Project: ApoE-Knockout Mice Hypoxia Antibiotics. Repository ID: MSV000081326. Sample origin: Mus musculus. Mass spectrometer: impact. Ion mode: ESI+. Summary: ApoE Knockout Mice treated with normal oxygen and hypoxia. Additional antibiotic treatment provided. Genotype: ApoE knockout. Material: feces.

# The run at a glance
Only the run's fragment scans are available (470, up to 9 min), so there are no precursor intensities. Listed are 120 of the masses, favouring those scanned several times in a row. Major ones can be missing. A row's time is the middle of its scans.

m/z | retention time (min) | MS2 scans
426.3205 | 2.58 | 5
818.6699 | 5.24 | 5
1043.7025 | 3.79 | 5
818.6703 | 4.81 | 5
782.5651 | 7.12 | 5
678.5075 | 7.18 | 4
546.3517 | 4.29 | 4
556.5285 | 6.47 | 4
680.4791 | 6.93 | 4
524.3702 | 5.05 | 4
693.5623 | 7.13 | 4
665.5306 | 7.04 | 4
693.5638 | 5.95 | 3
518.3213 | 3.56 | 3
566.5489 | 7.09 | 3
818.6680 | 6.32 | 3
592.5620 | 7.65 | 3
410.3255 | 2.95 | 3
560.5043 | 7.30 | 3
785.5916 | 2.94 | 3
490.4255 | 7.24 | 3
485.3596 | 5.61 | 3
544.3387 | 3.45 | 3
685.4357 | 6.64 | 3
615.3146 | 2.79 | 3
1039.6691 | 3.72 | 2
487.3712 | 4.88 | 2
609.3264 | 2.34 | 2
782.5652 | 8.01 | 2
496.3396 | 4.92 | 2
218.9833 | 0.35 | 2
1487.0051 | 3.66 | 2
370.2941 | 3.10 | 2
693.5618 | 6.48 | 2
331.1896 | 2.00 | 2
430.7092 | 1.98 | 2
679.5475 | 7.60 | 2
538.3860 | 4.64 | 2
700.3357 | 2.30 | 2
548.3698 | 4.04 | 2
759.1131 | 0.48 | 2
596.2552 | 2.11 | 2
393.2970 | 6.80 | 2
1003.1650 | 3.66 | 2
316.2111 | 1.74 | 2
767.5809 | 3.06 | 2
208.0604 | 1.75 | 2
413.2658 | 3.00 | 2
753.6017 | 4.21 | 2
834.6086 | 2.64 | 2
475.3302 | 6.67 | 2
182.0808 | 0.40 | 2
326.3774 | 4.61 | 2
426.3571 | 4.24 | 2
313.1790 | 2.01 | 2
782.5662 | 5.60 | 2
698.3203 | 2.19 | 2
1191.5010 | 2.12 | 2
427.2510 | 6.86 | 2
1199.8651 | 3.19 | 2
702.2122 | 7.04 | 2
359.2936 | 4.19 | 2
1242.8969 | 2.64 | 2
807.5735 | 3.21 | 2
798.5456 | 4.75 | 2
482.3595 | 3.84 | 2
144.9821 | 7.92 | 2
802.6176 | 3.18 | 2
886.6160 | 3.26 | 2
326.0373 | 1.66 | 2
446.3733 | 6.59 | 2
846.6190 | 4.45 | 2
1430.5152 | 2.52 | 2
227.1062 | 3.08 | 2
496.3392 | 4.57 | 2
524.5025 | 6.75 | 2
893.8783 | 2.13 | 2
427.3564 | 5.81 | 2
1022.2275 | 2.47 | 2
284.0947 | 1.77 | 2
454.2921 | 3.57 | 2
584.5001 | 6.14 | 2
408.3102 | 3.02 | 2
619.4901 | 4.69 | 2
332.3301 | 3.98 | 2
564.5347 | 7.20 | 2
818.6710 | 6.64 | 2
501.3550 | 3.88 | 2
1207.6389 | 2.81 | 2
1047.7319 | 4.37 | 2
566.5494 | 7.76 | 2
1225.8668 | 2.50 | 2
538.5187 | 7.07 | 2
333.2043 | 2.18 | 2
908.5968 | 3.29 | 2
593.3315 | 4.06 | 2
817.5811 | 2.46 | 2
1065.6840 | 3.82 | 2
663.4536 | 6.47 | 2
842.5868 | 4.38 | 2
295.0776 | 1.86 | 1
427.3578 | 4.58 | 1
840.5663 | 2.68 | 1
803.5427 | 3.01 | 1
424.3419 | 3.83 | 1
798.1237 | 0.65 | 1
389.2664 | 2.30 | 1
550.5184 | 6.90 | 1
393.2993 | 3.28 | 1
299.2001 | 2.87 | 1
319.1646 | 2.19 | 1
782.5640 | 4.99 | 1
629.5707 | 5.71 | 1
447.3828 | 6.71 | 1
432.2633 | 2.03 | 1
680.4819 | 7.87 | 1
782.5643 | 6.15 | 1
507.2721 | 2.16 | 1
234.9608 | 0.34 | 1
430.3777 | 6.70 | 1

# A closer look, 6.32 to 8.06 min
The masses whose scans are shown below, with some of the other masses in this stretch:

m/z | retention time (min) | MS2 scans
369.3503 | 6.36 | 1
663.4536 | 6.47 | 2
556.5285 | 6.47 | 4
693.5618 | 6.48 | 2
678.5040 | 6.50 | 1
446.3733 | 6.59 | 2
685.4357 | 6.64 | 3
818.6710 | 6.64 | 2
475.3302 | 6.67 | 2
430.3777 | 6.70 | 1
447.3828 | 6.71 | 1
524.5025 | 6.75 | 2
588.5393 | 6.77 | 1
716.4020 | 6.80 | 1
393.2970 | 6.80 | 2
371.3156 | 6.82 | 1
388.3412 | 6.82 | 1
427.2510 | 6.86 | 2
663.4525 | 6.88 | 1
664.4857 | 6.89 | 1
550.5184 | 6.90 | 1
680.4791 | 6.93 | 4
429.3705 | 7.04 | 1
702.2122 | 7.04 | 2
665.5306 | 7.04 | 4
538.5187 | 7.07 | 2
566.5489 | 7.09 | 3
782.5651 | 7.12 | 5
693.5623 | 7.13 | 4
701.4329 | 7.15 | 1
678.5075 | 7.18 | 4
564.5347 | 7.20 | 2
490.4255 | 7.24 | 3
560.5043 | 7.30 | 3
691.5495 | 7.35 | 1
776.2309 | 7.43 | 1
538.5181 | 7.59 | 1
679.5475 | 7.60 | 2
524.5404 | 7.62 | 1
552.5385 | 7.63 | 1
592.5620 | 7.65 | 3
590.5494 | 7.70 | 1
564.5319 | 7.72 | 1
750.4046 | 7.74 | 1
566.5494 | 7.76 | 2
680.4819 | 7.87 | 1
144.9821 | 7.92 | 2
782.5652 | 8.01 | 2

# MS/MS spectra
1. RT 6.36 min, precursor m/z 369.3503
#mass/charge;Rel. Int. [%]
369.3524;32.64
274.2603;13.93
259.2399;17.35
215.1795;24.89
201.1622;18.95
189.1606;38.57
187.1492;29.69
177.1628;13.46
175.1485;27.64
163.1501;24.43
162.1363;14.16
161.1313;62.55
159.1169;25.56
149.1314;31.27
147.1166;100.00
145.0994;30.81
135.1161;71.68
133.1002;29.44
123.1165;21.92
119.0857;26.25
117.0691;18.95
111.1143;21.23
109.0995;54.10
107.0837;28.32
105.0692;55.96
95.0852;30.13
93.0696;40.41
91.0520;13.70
Ion formula C27H45+; adduct and structure open. Confidence 0.98.
Fragment ions:
  93.0696 C7H9+
  95.0852 C7H11+
  105.0692 C8H9+
  117.0691 C9H9+
  119.0857 C9H11+
  123.1165 C9H15+
  133.1002 C10H13+
  135.1161 C10H15+
  147.1166 C11H15+
  149.1314 C11H17+
  159.1169 C12H15+
  161.1313 C12H17+
  177.1628 C13H21+
  201.1622 C15H21+
  215.1795 C16H23+
  259.2399 C19H31+
  369.3524 precursor

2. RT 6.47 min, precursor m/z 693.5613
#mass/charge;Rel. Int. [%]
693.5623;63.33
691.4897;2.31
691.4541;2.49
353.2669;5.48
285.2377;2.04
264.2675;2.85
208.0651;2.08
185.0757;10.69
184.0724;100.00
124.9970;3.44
Tentatively the lipid PC O-30:0 (C38H78NO7P, [M+H]+). The selected precursor is its M+1 isotope peak. Confidence 0.67.

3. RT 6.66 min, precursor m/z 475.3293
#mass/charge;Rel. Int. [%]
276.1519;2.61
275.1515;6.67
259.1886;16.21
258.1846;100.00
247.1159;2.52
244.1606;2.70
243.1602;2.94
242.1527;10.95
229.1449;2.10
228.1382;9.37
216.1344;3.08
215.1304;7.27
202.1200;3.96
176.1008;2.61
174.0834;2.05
Best ion formula, uncertain: C31H43N2O2+. This scan alone may not settle the call. Confidence 0.72.
Fragment ions:
  228.1382 C15H18NO+
  242.1527 C16H20NO+
  258.1846 C17H24NO+

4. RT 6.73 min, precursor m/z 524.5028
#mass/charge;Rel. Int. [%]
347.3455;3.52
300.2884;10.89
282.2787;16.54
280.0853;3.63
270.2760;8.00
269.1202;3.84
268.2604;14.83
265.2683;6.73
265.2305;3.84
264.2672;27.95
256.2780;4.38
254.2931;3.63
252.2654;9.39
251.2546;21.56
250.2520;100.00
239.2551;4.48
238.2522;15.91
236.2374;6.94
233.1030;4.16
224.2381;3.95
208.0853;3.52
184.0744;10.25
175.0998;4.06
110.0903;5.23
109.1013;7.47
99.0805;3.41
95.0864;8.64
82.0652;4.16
C33H66NO3+; most likely C33H65NO3 as [M+H]+. No structure assigned. Confidence 0.94.
Fragment ions:
  82.0652 C5H8N+
  109.1013 C8H13+
  236.2374 C16H30N+
  238.2522 C16H32N+
  250.2520 C17H32N+
  264.2672 C18H34N+
  282.2787 C18H36NO+
  300.2884 C18H38NO2+

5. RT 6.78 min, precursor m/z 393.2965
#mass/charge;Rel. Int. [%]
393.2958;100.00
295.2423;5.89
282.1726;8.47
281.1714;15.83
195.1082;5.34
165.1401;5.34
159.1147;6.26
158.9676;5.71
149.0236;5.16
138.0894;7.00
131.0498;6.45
Tentatively Di(2-ethylhexyl) adipate, CCCCC(CC)COC(=O)CCCCC(=O)OCC(CC)CCCC or a related isomer (C22H42O4, [M+Na]+).

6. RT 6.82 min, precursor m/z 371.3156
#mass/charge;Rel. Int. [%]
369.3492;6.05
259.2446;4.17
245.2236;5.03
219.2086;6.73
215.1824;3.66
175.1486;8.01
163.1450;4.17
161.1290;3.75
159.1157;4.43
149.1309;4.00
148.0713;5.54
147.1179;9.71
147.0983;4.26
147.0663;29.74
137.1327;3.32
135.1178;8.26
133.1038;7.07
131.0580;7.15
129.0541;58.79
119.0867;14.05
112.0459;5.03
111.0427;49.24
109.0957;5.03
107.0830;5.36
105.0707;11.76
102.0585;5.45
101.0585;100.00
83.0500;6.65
Comes out with scan 5, and the two masses fit one molecule, C22H42O4, as [M+Na]+ there and [M+H]+ here. That would make the ion C22H43O4+.
Fragment ions:
  101.0585 C5H9O2+
  111.0427 C6H7O2+
  129.0541 C6H9O3+
  149.1309 C11H17+
  159.1157 C12H15+

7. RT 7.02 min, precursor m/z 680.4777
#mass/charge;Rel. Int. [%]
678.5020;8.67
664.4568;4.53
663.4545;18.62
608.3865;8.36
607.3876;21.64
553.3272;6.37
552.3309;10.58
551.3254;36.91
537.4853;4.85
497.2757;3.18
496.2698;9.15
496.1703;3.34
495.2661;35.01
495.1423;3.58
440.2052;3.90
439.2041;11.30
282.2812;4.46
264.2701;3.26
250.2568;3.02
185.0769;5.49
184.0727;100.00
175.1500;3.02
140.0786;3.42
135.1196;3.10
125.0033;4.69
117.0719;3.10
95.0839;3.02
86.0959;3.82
Ion formula C42H67NO4P+; adduct and structure open. Confidence 0.91.
Fragment ions:
  184.0727 C5H15NO4P+
  495.2661 C30H40O4P+
  551.3254 C34H48O4P+
  607.3876 C38H56O4P+
  608.3865 C37H55NO4P+
  663.4545 C42H64O4P+

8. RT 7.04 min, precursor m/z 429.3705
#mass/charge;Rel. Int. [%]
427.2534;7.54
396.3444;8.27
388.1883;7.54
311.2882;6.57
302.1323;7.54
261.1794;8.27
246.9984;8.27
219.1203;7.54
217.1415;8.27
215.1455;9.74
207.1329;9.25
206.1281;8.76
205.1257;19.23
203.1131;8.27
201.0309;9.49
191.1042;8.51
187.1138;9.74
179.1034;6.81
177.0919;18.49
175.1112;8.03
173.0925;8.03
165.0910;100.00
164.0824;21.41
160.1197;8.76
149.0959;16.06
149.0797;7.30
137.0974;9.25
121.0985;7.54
Ion formula C29H49O2+; adduct and structure open. Confidence 0.95.
Fragment ions:
  149.0959 C10H13O+
  164.0824 C10H12O2+•
  165.0910 C10H13O2+
  175.1112 C12H15O+

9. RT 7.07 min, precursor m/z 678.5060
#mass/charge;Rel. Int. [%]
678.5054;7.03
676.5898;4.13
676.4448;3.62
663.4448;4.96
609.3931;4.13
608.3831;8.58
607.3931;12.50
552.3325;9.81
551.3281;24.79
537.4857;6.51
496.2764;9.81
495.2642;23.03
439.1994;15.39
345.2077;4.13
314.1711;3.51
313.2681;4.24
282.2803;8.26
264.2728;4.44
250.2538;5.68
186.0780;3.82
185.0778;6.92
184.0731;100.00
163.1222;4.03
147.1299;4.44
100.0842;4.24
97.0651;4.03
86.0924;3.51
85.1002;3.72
Ion formula C36H73NO8P+; adduct and structure open. Confidence 1.00. Class: Glycerophospholipids.
Fragment ions:
  97.0651 C6H9O+
  184.0731 C5H15NO4P+
  537.4857 C34H65O4+
  678.5054 precursor

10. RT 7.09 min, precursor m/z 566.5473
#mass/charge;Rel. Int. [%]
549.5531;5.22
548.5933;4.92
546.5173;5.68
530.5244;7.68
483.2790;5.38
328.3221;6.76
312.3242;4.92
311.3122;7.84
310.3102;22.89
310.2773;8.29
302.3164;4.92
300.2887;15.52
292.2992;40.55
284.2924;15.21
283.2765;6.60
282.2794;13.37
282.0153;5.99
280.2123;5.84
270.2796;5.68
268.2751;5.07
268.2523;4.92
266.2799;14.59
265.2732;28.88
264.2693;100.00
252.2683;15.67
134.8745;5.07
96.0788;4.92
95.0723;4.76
Lipid: Cer 36:1;O2 (C36H71NO3, [M+H]+).
Fragment ions:
  252.2683 C17H34N+
  282.2794 C18H36NO+
  284.2924 C18H38NO+
  292.2992 C20H38N+
  300.2887 C18H38NO2+
  310.3102 C20H40NO+
  312.3242 C20H42NO+

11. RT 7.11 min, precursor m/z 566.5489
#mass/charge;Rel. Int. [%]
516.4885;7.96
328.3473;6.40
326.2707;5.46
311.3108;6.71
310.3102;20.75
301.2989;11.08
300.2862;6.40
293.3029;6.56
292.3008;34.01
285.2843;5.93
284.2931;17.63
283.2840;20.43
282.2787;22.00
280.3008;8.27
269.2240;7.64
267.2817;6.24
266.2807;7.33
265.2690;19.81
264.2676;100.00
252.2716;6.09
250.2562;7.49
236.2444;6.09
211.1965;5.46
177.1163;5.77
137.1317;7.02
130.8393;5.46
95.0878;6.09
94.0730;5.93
Fragments are those of a ceramide. Mass fits Cer 36:1;O2, C36H71NO3, as [M+H]+.
Fragment ions:
  137.1317 C10H17+
  264.2676 C18H34N+
  269.2240 C20H29+
  282.2787 C18H36NO+
  284.2931 C18H38NO+
  310.3102 C20H40NO+

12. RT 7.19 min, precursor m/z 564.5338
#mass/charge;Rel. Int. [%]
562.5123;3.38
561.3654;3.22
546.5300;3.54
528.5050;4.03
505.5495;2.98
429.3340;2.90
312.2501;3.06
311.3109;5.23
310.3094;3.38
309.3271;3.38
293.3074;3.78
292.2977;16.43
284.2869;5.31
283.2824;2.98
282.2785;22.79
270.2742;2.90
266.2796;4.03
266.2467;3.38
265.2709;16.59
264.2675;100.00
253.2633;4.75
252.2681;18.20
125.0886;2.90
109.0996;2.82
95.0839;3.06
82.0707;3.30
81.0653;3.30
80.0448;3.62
Level 3: Cer 18:1;O2/18:1 | C36H69NO3 | [M+H]+.
Fragment ions:
  252.2681 C17H34N+
  264.2675 C18H34N+
  282.2785 C18H36NO+
  292.2977 C20H38N+

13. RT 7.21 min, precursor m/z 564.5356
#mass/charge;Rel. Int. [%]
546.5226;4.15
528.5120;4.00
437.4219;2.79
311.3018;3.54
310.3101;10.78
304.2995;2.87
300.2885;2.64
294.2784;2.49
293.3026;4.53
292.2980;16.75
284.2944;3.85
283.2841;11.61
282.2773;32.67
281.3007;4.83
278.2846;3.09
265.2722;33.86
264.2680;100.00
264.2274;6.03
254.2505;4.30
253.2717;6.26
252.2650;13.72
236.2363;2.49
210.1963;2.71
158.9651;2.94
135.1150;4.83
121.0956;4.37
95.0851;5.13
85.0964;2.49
[M+H]+ of Cer 18:1;O2/18:1, C36H69NO3 (rule-based lipid annotation). Double-bond positions are not determined.
Fragment ions:
  95.0851 C7H11+
  264.2680 C18H34N+
  282.2773 C18H36NO+
  292.2980 C20H38N+
  310.3101 C20H40NO+
  546.5226 C36H68NO2+

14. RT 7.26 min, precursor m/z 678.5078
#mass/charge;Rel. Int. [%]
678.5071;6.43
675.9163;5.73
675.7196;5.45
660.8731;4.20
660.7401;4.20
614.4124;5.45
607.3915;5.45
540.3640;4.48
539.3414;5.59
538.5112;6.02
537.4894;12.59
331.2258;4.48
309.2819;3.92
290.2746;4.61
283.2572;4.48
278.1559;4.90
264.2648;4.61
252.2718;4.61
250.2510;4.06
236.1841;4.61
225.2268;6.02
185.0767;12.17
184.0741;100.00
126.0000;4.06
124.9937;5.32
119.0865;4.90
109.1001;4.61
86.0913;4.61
Ion formula C36H73NO8P+; adduct and structure open. Confidence 0.92. Class: Glycerophospholipids.
Fragment ions:
  109.1001 C8H13+
  236.1841 C11H26NO4+
  250.2510 C17H32N+
  331.2258 C21H31O3+
  540.3640 C26H55NO8P+
  678.5071 precursor

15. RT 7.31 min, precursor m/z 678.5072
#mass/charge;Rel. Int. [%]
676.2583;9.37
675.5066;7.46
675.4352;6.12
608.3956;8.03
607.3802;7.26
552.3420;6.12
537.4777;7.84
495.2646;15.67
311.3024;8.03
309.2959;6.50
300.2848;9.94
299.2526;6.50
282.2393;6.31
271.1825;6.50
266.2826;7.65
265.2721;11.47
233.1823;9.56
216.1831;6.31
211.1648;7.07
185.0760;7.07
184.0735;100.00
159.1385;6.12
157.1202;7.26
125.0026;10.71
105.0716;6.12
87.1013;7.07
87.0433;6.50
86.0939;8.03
Lipid: PC 28:0 (C36H72NO8P, [M+H]+). Sum composition; the individual chains are not resolved.
Fragment ions:
  87.0433 C4H7O2+
  184.0735 C5H15NO4P+
  266.2826 C18H36N+

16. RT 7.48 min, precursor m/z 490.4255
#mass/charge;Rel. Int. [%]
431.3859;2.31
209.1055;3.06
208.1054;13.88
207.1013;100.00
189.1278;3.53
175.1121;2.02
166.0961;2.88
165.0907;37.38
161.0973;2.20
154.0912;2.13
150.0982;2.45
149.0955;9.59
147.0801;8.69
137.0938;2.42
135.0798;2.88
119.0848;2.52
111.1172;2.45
Tentative: alpha-TOCHOPHERYL ACETATE (C31H52O3, [M+NH4]+), CC(=O)Oc1c(C)c(C)c2c(c1C)CCC(C)(CCCC(C)CCCC(C)CCCC(C)C)O2, or a close isomer. The spectrum does not place double bonds or branches.
Fragment ions:
  111.1172 C8H15+
  135.0798 C9H11O+
  147.0801 C10H11O+
  149.0955 C10H13O+
  165.0907 C10H13O2+
  207.1013 C12H15O3+
  431.3859 C29H51O2+

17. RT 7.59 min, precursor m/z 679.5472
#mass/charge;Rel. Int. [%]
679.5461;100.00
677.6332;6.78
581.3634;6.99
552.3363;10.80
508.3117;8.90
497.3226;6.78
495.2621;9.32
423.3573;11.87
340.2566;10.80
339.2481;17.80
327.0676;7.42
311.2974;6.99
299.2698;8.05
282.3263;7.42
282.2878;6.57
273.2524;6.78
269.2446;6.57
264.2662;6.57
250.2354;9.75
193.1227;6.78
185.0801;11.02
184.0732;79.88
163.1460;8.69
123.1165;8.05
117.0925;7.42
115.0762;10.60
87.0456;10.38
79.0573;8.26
By mass alone: 123.1165 C9H15+.

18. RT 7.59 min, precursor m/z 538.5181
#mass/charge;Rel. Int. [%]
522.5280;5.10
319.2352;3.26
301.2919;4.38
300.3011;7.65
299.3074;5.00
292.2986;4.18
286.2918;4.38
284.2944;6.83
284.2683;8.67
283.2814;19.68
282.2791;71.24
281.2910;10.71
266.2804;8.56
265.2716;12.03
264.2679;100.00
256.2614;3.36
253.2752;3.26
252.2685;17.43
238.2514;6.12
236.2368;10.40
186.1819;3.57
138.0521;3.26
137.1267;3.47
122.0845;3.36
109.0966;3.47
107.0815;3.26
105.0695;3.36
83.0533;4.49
Level 3: Cer 18:1;O2/16:0 | C34H67NO3 | [M+H]+.
Fragment ions:
  236.2368 C16H30N+
  238.2514 C16H32N+
  252.2685 C17H34N+
  264.2679 C18H34N+
  282.2791 C18H36NO+
  284.2944 C18H38NO+
  292.2986 C20H38N+

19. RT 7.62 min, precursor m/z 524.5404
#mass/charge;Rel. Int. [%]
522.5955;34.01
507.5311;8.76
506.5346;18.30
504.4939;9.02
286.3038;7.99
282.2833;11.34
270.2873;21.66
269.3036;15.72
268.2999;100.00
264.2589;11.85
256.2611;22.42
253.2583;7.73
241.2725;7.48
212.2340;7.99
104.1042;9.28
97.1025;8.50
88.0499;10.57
Ion formula C34H70NO2+; adduct and structure open. This scan alone may not settle the call.

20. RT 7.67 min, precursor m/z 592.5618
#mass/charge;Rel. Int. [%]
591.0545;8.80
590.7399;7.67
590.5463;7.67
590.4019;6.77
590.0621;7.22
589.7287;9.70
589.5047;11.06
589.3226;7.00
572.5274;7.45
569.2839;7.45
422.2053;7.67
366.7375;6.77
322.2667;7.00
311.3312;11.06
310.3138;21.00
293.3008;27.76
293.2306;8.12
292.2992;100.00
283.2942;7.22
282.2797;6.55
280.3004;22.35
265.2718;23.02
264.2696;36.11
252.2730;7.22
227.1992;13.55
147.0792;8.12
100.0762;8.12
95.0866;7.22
ceramide; Cer 38:2;O2; C38H73NO3; [M+H]+.
Fragment ions:
  100.0762 C5H10NO+
  147.0792 C10H11O+
  227.1992 C14H27O2+
  292.2992 C20H38N+
  311.3312 C21H43O+

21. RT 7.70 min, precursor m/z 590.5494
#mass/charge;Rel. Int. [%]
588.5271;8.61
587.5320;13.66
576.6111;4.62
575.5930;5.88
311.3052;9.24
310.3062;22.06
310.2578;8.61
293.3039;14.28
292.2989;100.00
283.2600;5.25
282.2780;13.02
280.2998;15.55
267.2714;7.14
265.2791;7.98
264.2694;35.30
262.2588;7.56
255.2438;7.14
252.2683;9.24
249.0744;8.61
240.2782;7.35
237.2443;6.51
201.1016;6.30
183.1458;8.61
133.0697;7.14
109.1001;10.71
Cer 38:3;O2, C38H71NO3, [M+H]+; ceramide by its class-specific fragments.
Fragment ions:
  109.1001 C8H13+
  252.2683 C17H34N+
  280.2998 C19H38N+
  282.2780 C18H36NO+
  292.2989 C20H38N+

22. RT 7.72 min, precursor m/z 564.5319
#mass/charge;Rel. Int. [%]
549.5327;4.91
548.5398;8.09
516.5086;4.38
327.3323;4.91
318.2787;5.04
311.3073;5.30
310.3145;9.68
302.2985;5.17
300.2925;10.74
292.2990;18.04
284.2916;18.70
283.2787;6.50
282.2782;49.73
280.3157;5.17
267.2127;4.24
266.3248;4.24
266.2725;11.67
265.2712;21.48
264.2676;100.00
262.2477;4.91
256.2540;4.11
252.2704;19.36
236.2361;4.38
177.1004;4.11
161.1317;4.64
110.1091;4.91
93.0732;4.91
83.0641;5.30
Cer 18:1;O2/18:1, C36H69NO3, [M+H]+; ceramide by its class-specific fragments.
Fragment ions:
  161.1317 C12H17+
  236.2361 C16H30N+
  264.2676 C18H34N+
  282.2782 C18H36NO+
  292.2990 C20H38N+

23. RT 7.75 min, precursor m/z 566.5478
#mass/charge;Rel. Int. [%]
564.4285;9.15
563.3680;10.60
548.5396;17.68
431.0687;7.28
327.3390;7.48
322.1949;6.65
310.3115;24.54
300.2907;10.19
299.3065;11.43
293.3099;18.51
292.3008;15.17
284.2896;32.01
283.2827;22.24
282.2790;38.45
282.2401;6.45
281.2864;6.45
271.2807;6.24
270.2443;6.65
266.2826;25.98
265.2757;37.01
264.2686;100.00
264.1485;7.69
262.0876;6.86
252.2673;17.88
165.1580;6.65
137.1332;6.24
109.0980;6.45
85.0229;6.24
Level 3: Cer 18:1;O2/18:0 | C36H71NO3 | [M+H]+.
Fragment ions:
  252.2673 C17H34N+
  264.2686 C18H34N+
  266.2826 C18H36N+
  282.2401 C17H32NO2+
  282.2790 C18H36NO+
  548.5396 C36H70NO2+

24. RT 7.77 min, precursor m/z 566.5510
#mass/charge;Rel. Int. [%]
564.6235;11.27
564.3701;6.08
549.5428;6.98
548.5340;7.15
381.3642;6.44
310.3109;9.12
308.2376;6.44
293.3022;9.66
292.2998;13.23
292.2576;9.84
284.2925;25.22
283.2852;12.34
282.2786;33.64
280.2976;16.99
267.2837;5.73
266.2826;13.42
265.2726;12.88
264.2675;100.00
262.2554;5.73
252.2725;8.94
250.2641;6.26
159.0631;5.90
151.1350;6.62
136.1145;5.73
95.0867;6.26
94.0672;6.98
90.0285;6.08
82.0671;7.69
Cer 18:1;O2/18:0, C36H71NO3, [M+H]+; ceramide by its class-specific fragments.
Fragment ions:
  264.2675 C18H34N+
  266.2826 C18H36N+
  280.2976 C19H38N+
  282.2786 C18H36NO+
  284.2925 C18H38NO+
  292.2998 C20H38N+

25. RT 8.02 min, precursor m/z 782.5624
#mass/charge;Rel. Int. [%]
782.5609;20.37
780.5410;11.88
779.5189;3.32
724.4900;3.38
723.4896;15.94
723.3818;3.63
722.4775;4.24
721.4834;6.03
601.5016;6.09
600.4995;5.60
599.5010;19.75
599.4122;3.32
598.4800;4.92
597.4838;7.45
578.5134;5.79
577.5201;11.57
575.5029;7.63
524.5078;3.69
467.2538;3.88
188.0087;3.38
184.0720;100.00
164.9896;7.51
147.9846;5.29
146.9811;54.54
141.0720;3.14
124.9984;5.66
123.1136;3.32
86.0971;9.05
Ion formula C42H82NNaO8P+; adduct and structure open. Confidence 0.97.
Fragment ions:
  86.0971 C5H12N+
  146.9811 C2H5NaO4P+
  575.5029 C37H67O4+
  577.5201 C40H67NO+•
  578.5134 C36H68NO4+
  723.4896 C39H73NaO8P+
  782.5609 precursor

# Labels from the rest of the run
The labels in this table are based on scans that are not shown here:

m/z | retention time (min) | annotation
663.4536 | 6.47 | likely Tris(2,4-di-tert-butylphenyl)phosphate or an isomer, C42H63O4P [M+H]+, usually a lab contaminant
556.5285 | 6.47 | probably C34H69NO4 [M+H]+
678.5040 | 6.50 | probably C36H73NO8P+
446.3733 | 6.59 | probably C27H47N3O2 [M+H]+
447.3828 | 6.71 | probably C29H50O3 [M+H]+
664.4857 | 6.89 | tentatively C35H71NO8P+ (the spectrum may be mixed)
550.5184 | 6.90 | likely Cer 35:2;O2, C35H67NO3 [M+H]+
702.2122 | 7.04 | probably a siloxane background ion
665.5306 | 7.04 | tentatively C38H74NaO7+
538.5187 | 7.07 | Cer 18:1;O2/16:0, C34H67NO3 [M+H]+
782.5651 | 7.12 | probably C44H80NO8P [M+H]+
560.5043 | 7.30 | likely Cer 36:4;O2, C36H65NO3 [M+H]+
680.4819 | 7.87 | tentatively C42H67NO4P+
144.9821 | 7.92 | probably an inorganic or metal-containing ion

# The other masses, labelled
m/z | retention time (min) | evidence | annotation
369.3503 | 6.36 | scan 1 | C27H45+
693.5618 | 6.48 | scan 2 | perhaps an isotope peak of C38H79NO7P+
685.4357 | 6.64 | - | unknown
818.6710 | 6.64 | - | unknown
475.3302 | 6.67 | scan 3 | tentatively C31H43N2O2+
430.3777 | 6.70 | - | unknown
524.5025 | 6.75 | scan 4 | probably C33H65NO3 [M+H]+
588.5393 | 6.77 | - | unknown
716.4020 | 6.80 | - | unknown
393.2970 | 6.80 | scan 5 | tentatively Di(2-ethylhexyl) adipate or an isomer, C22H42O4 [M+Na]+, usually a lab contaminant
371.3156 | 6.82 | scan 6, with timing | probably [M+H]+ of the molecule that gives 393.2970 (tentatively Di(2-ethylhexyl) adipate or an isomer), usually a lab contaminant
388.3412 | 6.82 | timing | probably [M+NH4]+ of the molecule that gives 393.2970 (tentatively Di(2-ethylhexyl) adipate or an isomer), usually a lab contaminant
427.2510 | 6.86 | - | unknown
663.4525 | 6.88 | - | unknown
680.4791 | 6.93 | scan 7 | C42H67NO4P+
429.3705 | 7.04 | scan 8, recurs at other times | C29H49O2+ (perhaps background, or a peak's tail)
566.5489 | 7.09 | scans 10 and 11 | Cer 36:1;O2, C36H71NO3 [M+H]+
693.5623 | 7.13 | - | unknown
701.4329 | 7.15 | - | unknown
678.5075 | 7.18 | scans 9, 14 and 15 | PC 28:0, C36H72NO8P [M+H]+
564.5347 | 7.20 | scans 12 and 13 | Cer 18:1;O2/18:1, C36H69NO3 [M+H]+
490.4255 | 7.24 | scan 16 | tentatively alpha-TOCHOPHERYL ACETATE or an isomer, C31H52O3 [M+NH4]+
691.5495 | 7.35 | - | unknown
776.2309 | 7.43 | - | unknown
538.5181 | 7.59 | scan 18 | Cer 18:1;O2/16:0, C34H67NO3 [M+H]+
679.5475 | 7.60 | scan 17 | unknown
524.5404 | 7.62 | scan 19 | probably C34H70NO2+
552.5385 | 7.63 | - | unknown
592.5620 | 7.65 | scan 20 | Cer 38:2;O2, C38H73NO3 [M+H]+
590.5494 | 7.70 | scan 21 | Cer 38:3;O2, C38H71NO3 [M+H]+
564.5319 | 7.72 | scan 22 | Cer 18:1;O2/18:1, C36H69NO3 [M+H]+
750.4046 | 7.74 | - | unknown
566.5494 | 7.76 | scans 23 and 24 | Cer 18:1;O2/18:0, C36H71NO3 [M+H]+
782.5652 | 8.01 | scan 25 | C42H82NNaO8P+

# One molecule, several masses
- At 6.80 min, 3 masses probably come from one molecule, tentatively Di(2-ethylhexyl) adipate or an isomer (C22H42O4), usually a lab contaminant: 393.2970 [M+Na]+, 371.3156 [M+H]+ and 388.3412 [M+NH4]+.